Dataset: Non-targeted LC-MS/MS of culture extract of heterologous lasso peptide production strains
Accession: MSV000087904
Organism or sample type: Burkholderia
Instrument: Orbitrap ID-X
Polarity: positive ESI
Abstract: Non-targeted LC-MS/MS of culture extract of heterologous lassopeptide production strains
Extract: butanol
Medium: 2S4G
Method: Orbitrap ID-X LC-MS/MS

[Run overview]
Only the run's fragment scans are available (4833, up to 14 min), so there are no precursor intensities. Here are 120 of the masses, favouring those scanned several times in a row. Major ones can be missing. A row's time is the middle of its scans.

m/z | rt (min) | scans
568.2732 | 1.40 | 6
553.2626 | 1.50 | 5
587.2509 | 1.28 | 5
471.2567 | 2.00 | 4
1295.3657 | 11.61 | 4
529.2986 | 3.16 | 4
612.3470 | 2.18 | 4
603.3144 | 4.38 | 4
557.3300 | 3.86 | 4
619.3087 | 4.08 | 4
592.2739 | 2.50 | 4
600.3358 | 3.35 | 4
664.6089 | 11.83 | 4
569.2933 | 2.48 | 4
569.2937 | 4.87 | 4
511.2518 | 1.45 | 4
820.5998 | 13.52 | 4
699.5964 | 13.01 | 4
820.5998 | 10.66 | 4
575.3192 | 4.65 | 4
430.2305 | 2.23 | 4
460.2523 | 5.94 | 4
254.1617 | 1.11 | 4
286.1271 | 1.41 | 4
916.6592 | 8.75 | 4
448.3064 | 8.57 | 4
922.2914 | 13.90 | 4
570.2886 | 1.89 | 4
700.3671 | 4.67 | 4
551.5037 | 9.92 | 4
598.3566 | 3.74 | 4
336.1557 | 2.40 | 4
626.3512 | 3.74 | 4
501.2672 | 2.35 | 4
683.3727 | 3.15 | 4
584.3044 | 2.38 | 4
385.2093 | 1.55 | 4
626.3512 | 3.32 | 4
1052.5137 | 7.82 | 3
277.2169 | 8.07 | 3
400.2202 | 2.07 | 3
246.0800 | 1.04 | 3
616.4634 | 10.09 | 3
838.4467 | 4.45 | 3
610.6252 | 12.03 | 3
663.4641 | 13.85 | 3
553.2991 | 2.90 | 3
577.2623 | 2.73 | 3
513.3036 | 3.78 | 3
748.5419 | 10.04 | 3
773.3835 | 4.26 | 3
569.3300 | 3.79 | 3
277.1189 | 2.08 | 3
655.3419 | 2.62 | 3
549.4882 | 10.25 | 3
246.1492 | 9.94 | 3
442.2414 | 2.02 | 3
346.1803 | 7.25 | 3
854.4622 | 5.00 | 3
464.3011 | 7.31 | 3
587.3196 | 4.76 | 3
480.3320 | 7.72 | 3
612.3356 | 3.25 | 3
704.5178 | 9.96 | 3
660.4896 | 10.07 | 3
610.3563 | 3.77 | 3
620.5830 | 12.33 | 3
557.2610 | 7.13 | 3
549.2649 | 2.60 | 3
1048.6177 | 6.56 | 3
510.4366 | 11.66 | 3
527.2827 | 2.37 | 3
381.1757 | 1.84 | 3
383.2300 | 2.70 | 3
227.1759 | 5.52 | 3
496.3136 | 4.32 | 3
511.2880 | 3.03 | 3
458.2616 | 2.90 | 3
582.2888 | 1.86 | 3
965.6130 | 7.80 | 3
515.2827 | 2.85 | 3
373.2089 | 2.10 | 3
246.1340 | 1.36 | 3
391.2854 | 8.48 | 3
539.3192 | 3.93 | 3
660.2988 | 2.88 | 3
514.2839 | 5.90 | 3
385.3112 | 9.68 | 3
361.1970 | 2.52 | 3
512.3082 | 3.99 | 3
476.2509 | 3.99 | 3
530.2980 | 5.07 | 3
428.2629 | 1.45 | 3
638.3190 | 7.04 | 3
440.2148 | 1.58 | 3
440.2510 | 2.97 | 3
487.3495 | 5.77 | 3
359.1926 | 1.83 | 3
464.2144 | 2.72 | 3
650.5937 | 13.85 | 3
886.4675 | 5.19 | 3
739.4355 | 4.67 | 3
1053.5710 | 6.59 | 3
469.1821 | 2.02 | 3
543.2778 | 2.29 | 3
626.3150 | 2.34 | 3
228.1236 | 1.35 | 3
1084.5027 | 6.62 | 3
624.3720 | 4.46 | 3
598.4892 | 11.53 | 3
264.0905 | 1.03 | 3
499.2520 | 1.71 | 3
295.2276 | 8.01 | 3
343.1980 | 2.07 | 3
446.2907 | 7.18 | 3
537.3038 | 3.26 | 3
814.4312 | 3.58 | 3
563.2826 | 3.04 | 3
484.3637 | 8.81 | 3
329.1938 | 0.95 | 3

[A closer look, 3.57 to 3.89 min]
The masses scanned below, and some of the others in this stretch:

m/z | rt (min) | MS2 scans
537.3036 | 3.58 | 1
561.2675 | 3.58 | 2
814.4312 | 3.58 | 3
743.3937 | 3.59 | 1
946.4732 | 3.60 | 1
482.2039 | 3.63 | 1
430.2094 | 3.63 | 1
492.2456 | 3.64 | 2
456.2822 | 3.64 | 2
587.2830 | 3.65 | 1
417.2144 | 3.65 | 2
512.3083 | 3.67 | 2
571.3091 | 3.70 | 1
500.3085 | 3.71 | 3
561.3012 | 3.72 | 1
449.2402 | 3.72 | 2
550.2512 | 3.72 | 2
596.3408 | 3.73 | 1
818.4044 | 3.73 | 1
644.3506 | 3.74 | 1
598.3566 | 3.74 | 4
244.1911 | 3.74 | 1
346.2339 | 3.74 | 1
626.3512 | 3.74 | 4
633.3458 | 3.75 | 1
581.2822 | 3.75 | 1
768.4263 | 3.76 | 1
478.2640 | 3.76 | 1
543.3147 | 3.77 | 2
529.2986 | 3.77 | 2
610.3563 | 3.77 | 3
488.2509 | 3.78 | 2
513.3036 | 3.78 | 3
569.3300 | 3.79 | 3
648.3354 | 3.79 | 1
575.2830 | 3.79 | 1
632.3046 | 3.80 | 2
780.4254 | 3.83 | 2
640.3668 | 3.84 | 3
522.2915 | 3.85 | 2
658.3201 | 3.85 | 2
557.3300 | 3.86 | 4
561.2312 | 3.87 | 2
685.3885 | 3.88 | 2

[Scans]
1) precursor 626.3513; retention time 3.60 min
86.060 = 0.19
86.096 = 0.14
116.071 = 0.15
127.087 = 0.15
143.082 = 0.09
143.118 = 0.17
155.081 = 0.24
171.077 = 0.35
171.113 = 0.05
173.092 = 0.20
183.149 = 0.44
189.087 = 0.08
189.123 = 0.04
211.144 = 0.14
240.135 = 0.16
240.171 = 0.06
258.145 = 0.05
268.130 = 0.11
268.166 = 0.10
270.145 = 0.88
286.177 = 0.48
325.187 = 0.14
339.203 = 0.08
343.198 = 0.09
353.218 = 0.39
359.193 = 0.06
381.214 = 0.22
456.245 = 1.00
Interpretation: Ion C28H48N7O9+, likely [M+H]+ of C28H47N7O9; structure open.
Annotated peaks:
- 86.060 C4H8NO+
- 86.096 C5H12N+
- 116.071 C5H10NO2+
- 127.087 C6H11N2O+
- 143.082 C6H11N2O2+
- 143.118 C7H15N2O+
- 155.081 C7H11N2O2+
- 171.077 C7H11N2O3+
- 171.113 C8H15N2O2+
- 173.092 C7H13N2O3+
- 183.149 C10H19N2O+
- 189.087 C7H13N2O4+
- 189.123 C8H17N2O3+
- 211.144 C11H19N2O2+
- 240.135 C11H18N3O3+
- 240.171 C12H22N3O2+
- 268.130 C12H18N3O4+
- 268.166 C13H22N3O3+
- 325.187 C15H25N4O4+
- 343.198 C15H27N4O5+
- 359.193 C15H27N4O6+
- 381.214 C18H29N4O5+
- 456.245 C20H34N5O7+ loss of C8H14N2O2

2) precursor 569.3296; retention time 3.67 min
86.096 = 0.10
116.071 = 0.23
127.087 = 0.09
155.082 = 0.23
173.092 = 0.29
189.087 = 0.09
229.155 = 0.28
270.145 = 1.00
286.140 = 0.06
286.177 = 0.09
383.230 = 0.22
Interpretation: Ion formula probably C26H45N6O8+. This scan alone may not settle the call.
Annotated peaks:
- 86.096 C5H12N+
- 116.071 C5H10NO2+
- 127.087 C6H11N2O+
- 155.082 C7H11N2O2+
- 173.092 C7H13N2O3+
- 189.087 C7H13N2O4+
- 229.155 C11H21N2O3+
- 270.145 C12H20N3O4+
- 286.140 C12H20N3O5+
- 286.177 C13H24N3O4+
- 383.230 C18H31N4O5+ loss of C8H14N2O3

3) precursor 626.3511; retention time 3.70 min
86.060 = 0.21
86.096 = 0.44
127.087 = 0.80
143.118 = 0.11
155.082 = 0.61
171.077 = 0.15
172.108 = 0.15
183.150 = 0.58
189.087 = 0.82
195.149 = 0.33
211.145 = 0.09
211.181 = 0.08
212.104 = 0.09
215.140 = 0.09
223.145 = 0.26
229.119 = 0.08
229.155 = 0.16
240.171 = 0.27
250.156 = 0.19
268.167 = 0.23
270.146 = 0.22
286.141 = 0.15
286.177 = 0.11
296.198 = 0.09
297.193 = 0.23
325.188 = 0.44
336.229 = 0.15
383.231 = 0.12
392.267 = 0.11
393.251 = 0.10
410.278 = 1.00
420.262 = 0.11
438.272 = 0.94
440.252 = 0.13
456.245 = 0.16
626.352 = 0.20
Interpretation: Ion C28H48N7O9+, likely [M+H]+ of C28H47N7O9; structure open.
Annotated peaks:
- 86.060 C4H8NO+
- 86.096 C5H12N+
- 127.087 C6H11N2O+
- 143.118 C7H15N2O+
- 155.082 C7H11N2O2+
- 171.077 C7H11N2O3+
- 172.108 C7H14N3O2+
- 183.150 C10H19N2O+
- 189.087 C7H13N2O4+
- 195.149 C11H19N2O+
- 211.145 C11H19N2O2+
- 211.181 C12H23N2O+
- 212.104 C9H14N3O3+
- 215.140 C10H19N2O3+
- 223.145 C12H19N2O2+
- 229.155 C11H21N2O3+
- 240.171 C12H22N3O2+
- 250.156 C13H20N3O2+
- 268.167 C13H22N3O3+
- 296.198 C15H26N3O3+
- 297.193 C14H25N4O3+
- 325.188 C15H25N4O4+
- 336.229 C18H30N3O3+
- 438.272 C21H36N5O5+ loss of C7H12N2O4
- 456.245 C20H34N5O7+ loss of C8H14N2O2
- 626.352 precursor

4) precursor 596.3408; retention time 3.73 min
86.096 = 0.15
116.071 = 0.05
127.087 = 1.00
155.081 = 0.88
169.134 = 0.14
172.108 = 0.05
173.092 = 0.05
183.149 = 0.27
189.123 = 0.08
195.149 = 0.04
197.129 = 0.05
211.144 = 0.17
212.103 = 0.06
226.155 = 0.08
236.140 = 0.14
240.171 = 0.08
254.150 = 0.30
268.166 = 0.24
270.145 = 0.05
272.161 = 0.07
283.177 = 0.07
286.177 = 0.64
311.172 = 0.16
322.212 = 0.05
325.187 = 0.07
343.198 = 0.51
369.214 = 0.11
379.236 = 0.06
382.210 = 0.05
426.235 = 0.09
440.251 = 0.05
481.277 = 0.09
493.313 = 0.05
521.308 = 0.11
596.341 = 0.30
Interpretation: Ion C27H46N7O8+, likely [M+H]+ of C27H45N7O8; structure open. Class: Polypeptides.
Annotated peaks:
- 86.096 C5H12N+
- 116.071 C5H10NO2+
- 127.087 C6H11N2O+
- 155.081 C7H11N2O2+
- 169.134 C9H17N2O+
- 172.108 C7H14N3O2+
- 173.092 C7H13N2O3+
- 183.149 C10H19N2O+
- 189.123 C8H17N2O3+
- 195.149 C11H19N2O+
- 197.129 C10H17N2O2+
- 211.144 C11H19N2O2+
- 212.103 C9H14N3O3+
- 226.155 C11H20N3O2+
- 236.140 C12H18N3O2+
- 240.171 C12H22N3O2+
- 254.150 C12H20N3O3+
- 268.166 C13H22N3O3+
- 283.177 C13H23N4O3+
- 311.172 C14H23N4O4+
- 322.212 C17H28N3O3+
- 325.187 C15H25N4O4+
- 343.198 C15H27N4O5+
- 369.214 C17H29N4O5+
- 426.235 C19H32N5O6+ loss of C8H14N2O2
- 440.251 C20H34N5O6+ loss of C7H12N2O2
- 481.277 C22H37N6O6+ loss of C5H9NO2
- 493.313 C24H41N6O5+ loss of C3H5NO3
- 521.308 C25H41N6O6+ loss of C2H5NO2
- 596.341 precursor

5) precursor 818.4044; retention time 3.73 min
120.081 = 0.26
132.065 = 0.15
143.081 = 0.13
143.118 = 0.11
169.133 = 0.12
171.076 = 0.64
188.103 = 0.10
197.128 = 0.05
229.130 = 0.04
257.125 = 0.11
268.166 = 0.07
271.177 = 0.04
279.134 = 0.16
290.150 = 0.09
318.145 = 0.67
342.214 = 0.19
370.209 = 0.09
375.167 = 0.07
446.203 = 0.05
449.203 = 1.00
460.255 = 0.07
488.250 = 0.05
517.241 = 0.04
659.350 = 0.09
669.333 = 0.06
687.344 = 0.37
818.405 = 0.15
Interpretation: Fragments with one fitting formula: 171.076 C7H11N2O3+, 169.133 C9H17N2O+, 143.118 C7H15N2O+, 143.081 C6H11N2O2+, 132.065 C5H10NO3+, 120.081 C8H10N+. Often a marker: 120.081 (phenylalanine immonium); isomers are possible. Formula: undetermined. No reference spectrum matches.

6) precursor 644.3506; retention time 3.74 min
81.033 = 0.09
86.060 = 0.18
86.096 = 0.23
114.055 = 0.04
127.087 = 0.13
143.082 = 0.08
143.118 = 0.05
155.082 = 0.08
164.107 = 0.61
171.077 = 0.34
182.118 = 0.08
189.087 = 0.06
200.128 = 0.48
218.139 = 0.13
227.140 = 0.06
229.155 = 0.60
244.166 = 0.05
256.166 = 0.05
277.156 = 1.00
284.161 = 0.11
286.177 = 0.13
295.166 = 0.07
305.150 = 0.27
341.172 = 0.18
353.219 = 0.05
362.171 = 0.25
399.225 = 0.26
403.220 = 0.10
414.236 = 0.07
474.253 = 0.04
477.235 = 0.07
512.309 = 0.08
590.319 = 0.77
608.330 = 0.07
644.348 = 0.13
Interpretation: Neutral losses: 3 H2O to 590.319. Fragments with one fitting formula: 171.077 C7H11N2O3+, 164.107 C10H14NO+, 155.082 C7H11N2O2+, 143.082 C6H11N2O2+, 127.087 C6H11N2O+, 86.096 C5H12N+, 86.060 C4H8NO+, 81.033 C5H5O+. Often a marker: 86.096 (leucine or isoleucine immonium); isomers are possible. Ranked ion formulas (unconfirmed): C29H50N5O11+, score 0.09. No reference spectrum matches.

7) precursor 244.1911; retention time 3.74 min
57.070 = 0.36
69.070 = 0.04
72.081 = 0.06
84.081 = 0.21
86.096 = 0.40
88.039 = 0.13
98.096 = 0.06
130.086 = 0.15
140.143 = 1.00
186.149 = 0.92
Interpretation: Ion C13H26NO3+, likely [M+H]+ of C13H25NO3; structure open.
Annotated peaks:
- 57.070 C4H9+ loss of C9H17NO3
- 69.070 C5H9+ loss of C8H17NO3
- 72.081 C4H10N+ loss of C9H16O3
- 84.081 C5H10N+ loss of C8H16O3
- 86.096 C5H12N+ loss of C8H14O3
- 88.039 C3H6NO2+ loss of C10H20O
- 98.096 C6H12N+ loss of C7H14O3
- 130.086 C6H12NO2+ loss of C7H14O
- 140.143 C9H18N+ loss of C4H8O3
- 186.149 C10H20NO2+ loss of C3H6O

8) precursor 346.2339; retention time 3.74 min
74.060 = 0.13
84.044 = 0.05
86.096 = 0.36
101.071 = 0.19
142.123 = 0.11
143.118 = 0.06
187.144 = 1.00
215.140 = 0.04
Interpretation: Tentatively Thr-Ile-Leu, CCC(C)C(NC(=O)C(N)C(C)O)C(=O)NC(CC(C)C)C(=O)O or a related isomer (C16H31N3O5, [M+H]+). Class: Polypeptides.
Annotated peaks:
- 74.060 C3H8NO+
- 84.044 C4H6NO+
- 86.096 C5H12N+
- 101.071 C4H9N2O+
- 142.123 C8H16NO+
- 143.118 C7H15N2O+
- 187.144 C9H19N2O2+ loss of C7H13NO3
- 215.140 C10H19N2O3+ loss of C6H13NO2
Candidates for C16H31N3O5 [M+H]+, with the chance of each:
- Thr-Ile-Leu, CCC(C)C(NC(=O)C(N)C(C)O)C(=O)NC(CC(C)C)C(=O)O (0.09)
- Thr-Ile-Ile, CCC(C)C(NC(=O)C(NC(=O)C(N)C(C)O)C(C)CC)C(=O)O (0.05)
- Thr-Leu-Leu, CC(C)CC(NC(=O)C(CC(C)C)NC(=O)C(N)C(C)O)C(=O)O (0.05)
- Thr-Leu-Ile, CCC(C)C(NC(=O)C(CC(C)C)NC(=O)C(N)C(C)O)C(=O)O (0.04)
- none of these (0.77)

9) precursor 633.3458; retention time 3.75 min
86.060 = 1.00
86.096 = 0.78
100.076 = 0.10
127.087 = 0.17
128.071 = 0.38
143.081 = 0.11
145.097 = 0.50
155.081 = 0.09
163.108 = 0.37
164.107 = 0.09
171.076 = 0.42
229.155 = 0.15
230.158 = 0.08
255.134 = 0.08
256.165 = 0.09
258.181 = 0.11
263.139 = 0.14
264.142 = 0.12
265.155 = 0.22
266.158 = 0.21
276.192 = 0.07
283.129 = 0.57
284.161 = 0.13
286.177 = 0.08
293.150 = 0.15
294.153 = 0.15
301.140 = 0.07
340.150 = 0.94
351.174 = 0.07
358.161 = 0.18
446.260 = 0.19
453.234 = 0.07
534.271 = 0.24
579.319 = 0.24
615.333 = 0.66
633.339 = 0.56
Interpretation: Neutral losses: H2O to 615.333. Ranked ion formulas (unconfirmed): C27H49N6O11+, score 0.89. Top candidate: [M+H]+ of C27H48N6O11. Assuming C27H49N6O11+: peaks explained: 615.333 C27H47N6O10+, 358.161 C15H24N3O7+, 340.150 C15H22N3O6+, 286.177 C13H24N3O4+, 284.161 C13H22N3O4+, 283.129 C13H19N2O5+, 276.192 C12H26N3O4+, 265.155 C14H21N2O3+, 263.139 C14H19N2O3+, 258.181 C12H24N3O3+, 256.165 C12H22N3O3+, 255.134 C12H19N2O4+, 229.155 C11H21N2O3+, 171.076 C7H11N2O3+, 164.107 C10H14NO+, 163.108 C6H15N2O3+, 155.081 C7H11N2O2+, 145.097 C6H13N2O2+, 143.081 C6H11N2O2+, 128.071 C6H10NO2+, 127.087 C6H11N2O+, 100.076 C5H10NO+, 86.096 C5H12N+, 86.060 C4H8NO+. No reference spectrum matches.

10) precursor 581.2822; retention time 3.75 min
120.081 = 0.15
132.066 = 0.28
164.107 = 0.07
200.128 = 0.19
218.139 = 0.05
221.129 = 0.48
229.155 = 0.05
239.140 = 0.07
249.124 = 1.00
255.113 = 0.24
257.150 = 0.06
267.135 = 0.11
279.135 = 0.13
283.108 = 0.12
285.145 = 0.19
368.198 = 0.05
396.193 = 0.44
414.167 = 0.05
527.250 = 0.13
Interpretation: Neutral losses: 3 H2O to 527.250. Fragments with one fitting formula: 164.107 C10H14NO+, 132.066 C5H10NO3+, 120.081 C8H10N+. Often a marker: 120.081 (phenylalanine immonium); isomers are possible. Ranked ion formulas (unconfirmed): C27H41N4O10+, score 0.10. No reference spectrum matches.

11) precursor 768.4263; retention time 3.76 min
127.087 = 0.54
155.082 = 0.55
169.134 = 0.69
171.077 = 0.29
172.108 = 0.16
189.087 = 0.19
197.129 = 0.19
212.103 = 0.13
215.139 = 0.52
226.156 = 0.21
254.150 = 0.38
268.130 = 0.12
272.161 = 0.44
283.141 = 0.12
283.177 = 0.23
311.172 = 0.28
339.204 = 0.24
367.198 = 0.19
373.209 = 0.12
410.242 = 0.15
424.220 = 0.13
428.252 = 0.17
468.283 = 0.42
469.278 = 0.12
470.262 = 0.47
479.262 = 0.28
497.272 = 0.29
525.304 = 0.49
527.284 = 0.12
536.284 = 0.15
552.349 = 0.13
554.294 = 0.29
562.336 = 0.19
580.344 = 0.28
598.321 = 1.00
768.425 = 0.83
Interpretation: Fragments with one fitting formula: 172.108 C7H14N3O2+, 171.077 C7H11N2O3+, 169.134 C9H17N2O+, 155.082 C7H11N2O2+, 127.087 C6H11N2O+. Formula: undetermined. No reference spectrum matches.

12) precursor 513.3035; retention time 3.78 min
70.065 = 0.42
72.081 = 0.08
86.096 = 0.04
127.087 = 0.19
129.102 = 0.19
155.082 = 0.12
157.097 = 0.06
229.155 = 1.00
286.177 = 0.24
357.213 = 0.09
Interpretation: Ion C23H41N6O7+, likely [M+H]+ of C23H40N6O7; structure open.
Annotated peaks:
- 70.065 C4H8N+
- 72.081 C4H10N+
- 86.096 C5H12N+
- 127.087 C6H11N2O+
- 129.102 C6H13N2O+
- 155.082 C7H11N2O2+
- 157.097 C7H13N2O2+
- 229.155 C11H21N2O3+
- 286.177 C13H24N3O4+
- 357.213 C16H29N4O5+ loss of C7H12N2O2

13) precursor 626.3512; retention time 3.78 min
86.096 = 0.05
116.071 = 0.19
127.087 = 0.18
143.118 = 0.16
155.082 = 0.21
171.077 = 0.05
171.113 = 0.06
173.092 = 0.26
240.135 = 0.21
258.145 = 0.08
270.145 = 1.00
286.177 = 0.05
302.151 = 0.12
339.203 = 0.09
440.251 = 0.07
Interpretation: Ion C28H48N7O9+, likely [M+H]+ of C28H47N7O9; structure open.
Annotated peaks:
- 86.096 C5H12N+
- 116.071 C5H10NO2+
- 127.087 C6H11N2O+
- 143.118 C7H15N2O+
- 155.082 C7H11N2O2+
- 171.077 C7H11N2O3+
- 171.113 C8H15N2O2+
- 173.092 C7H13N2O3+
- 240.135 C11H18N3O3+
- 302.151 C16H20N3O3+
- 339.203 C16H27N4O4+
- 440.251 C20H34N5O6+ loss of C8H14N2O3

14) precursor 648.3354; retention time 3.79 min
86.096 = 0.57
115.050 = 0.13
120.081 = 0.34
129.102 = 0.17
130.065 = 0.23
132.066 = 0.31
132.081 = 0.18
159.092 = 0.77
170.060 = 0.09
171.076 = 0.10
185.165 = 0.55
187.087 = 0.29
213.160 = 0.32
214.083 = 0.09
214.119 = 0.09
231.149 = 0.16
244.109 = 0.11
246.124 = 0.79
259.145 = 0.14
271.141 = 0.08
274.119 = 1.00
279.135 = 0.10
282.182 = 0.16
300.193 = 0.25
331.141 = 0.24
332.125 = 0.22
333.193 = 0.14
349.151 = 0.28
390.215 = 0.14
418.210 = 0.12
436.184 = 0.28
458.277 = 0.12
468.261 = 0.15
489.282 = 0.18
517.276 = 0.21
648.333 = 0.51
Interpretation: Comes out with scan 1, and together they fit one molecule, C28H47N7O9, as [M+H]+ there and [M+Na]+ here. The ion is then C28H47N7NaO9+.
Annotated peaks:
- 86.096 C5H12N+
- 115.050 C4H7N2O2+
- 120.081 C8H10N+
- 129.102 C6H13N2O+
- 130.065 C9H8N+
- 132.066 C5H10NO3+
- 132.081 C9H10N+
- 159.092 C10H11N2+
- 170.060 C11H8NO+
- 171.076 C7H11N2O3+
- 185.165 C10H21N2O+
- 187.087 C11H11N2O+
- 213.160 C11H21N2O2+
- 214.083 C8H12N3O4+
- 214.119 C9H16N3O3+
- 231.149 C14H19N2O+
- 244.109 C13H14N3O2+
- 246.124 C13H16N3O2+
- 259.145 C15H19N2O2+
- 436.184 C19H26N5O7+
- 648.333 precursor

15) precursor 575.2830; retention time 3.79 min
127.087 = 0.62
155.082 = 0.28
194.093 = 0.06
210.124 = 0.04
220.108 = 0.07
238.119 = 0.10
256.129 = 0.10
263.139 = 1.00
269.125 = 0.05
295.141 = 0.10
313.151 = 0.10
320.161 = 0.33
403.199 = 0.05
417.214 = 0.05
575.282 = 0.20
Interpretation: Ion C27H39N6O8+, likely [M+H]+ of C27H38N6O8; structure open. Class: Polypeptides.
Annotated peaks:
- 127.087 C6H11N2O+
- 155.082 C7H11N2O2+
- 194.093 C9H12N3O2+
- 210.124 C10H16N3O2+
- 220.108 C11H14N3O2+
- 238.119 C11H16N3O3+
- 256.129 C11H18N3O4+
- 263.139 C14H19N2O3+
- 269.125 C11H17N4O4+
- 295.141 C13H19N4O4+
- 313.151 C13H21N4O5+
- 320.161 C16H22N3O4+
- 403.199 C20H27N4O5+ loss of C7H12N2O3
- 417.214 C21H29N4O5+ loss of C6H10N2O3
- 575.282 precursor
Candidates for C27H38N6O8 [M+H]+, with the chance of each:
- CC(O)C(NC(=O)C1CCCN1C(=O)CN)C(=O)NCC(=O)N1CCCC1C(=O)NC(Cc1ccccc1)C(=O)O (in silico) (0.16)
- none of these (0.84)

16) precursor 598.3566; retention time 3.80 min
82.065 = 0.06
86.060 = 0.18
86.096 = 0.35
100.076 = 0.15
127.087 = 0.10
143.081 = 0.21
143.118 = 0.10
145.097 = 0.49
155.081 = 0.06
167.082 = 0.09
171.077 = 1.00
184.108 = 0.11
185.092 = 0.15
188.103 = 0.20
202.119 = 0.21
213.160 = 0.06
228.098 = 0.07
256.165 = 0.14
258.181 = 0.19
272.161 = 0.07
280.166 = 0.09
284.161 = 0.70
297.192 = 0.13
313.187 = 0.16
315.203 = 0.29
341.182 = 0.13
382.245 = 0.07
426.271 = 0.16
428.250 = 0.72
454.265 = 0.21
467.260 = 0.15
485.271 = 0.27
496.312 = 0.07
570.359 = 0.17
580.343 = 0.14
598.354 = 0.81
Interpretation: Ion C27H48N7O8+, likely [M+H]+ of C27H47N7O8; structure open.
Annotated peaks:
- 82.065 C5H8N+
- 86.060 C4H8NO+
- 86.096 C5H12N+
- 100.076 C5H10NO+
- 127.087 C6H11N2O+
- 143.081 C6H11N2O2+
- 143.118 C7H15N2O+
- 145.097 C6H13N2O2+
- 155.081 C7H11N2O2+
- 167.082 C8H11N2O2+
- 171.077 C7H11N2O3+
- 184.108 C8H14N3O2+
- 185.092 C8H13N2O3+
- 188.103 C7H14N3O3+
- 202.119 C8H16N3O3+
- 213.160 C11H21N2O2+
- 228.098 C9H14N3O4+
- 256.165 C12H22N3O3+
- 258.181 C12H24N3O3+
- 272.161 C12H22N3O4+
- 280.166 C14H22N3O3+
- 284.161 C13H22N3O4+
- 315.203 C14H27N4O4+
- 341.182 C15H25N4O5+
- 426.271 C20H36N5O5+ loss of C7H12N2O3
- 428.250 C19H34N5O6+ loss of C8H14N2O2
- 454.265 C21H36N5O6+ loss of C6H12N2O2
- 467.260 C21H35N6O6+ loss of C6H13NO2
- 485.271 C21H37N6O7+ loss of C6H11NO
- 496.312 C24H42N5O6+ loss of C3H6N2O2
- 580.343 C27H46N7O7+ loss of H2O
- 598.354 precursor

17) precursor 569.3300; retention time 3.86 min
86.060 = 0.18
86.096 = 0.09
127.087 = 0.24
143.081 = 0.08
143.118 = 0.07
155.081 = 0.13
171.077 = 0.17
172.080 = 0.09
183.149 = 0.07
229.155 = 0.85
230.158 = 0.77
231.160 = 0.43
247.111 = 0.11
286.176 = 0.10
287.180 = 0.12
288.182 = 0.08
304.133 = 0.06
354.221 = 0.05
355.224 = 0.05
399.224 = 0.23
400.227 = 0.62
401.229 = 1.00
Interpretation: Ion C26H45N6O8+, likely [M+H]+ of C26H44N6O8; structure open. This scan alone may not settle the call.
Annotated peaks:
- 86.060 C4H8NO+
- 86.096 C5H12N+
- 127.087 C6H11N2O+
- 143.081 C6H11N2O2+
- 143.118 C7H15N2O+
- 155.081 C7H11N2O2+
- 171.077 C7H11N2O3+
- 183.149 C10H19N2O+
- 229.155 C11H21N2O3+
- 231.160 C13H19N4+
- 247.111 C18H15O+
- 286.176 C13H24N3O4+
- 287.180 C22H23+
- 288.182 C15H22N5O+
- 304.133 C20H18NO2+
- 355.224 C18H31N2O5+
- 399.224 C18H31N4O6+ loss of C8H14N2O2
- 401.229 C19H33N2O7+ loss of C7H12N4O

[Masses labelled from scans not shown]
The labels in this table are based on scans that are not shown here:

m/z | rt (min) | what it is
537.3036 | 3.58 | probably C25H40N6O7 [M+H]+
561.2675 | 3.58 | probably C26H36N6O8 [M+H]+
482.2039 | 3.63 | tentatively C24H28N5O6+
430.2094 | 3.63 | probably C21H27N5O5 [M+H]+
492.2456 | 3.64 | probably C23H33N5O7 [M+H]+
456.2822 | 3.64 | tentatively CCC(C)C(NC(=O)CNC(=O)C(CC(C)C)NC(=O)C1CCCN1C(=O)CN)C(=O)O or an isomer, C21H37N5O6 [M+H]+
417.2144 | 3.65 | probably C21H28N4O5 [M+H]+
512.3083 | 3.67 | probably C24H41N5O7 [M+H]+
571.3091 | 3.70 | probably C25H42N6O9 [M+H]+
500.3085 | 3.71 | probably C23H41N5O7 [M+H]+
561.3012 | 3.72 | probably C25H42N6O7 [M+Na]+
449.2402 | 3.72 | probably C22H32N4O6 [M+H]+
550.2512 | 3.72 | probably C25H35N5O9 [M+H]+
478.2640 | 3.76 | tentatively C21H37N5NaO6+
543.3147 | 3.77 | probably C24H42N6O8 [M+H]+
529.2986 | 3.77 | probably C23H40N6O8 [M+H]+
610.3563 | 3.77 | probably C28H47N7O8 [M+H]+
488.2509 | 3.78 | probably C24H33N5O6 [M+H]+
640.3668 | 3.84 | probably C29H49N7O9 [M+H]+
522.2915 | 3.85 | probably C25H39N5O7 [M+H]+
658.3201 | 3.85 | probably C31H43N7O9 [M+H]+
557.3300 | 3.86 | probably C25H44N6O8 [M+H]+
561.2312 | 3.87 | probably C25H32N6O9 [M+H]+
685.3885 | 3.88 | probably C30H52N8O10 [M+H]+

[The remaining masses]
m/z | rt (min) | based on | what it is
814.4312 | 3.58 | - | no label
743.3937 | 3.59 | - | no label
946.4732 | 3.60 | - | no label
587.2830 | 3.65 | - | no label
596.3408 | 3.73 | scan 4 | probably C27H45N7O8 [M+H]+
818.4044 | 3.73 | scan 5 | no label
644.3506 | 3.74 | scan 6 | no label
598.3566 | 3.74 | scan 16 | probably C27H47N7O8 [M+H]+
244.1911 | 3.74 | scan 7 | probably C13H25NO3 [M+H]+
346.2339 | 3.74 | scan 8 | tentatively Thr-Ile-Leu or an isomer, C16H31N3O5 [M+H]+
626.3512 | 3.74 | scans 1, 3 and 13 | probably C28H47N7O9 [M+H]+
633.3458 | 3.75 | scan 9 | no label
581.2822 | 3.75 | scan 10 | no label
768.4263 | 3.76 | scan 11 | no label
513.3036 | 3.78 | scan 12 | probably C23H40N6O7 [M+H]+
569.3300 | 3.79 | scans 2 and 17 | probably C26H44N6O8 [M+H]+
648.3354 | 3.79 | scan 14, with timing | probably [M+Na]+ of the molecule that gives 626.3512 (C28H47N7O9)
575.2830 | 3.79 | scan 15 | probably C27H38N6O8 [M+H]+
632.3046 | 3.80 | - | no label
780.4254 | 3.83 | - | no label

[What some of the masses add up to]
- At 3.74 min, 2 masses probably come from one molecule, C28H47N7O9: 626.3512 [M+H]+ and 648.3354 [M+Na]+.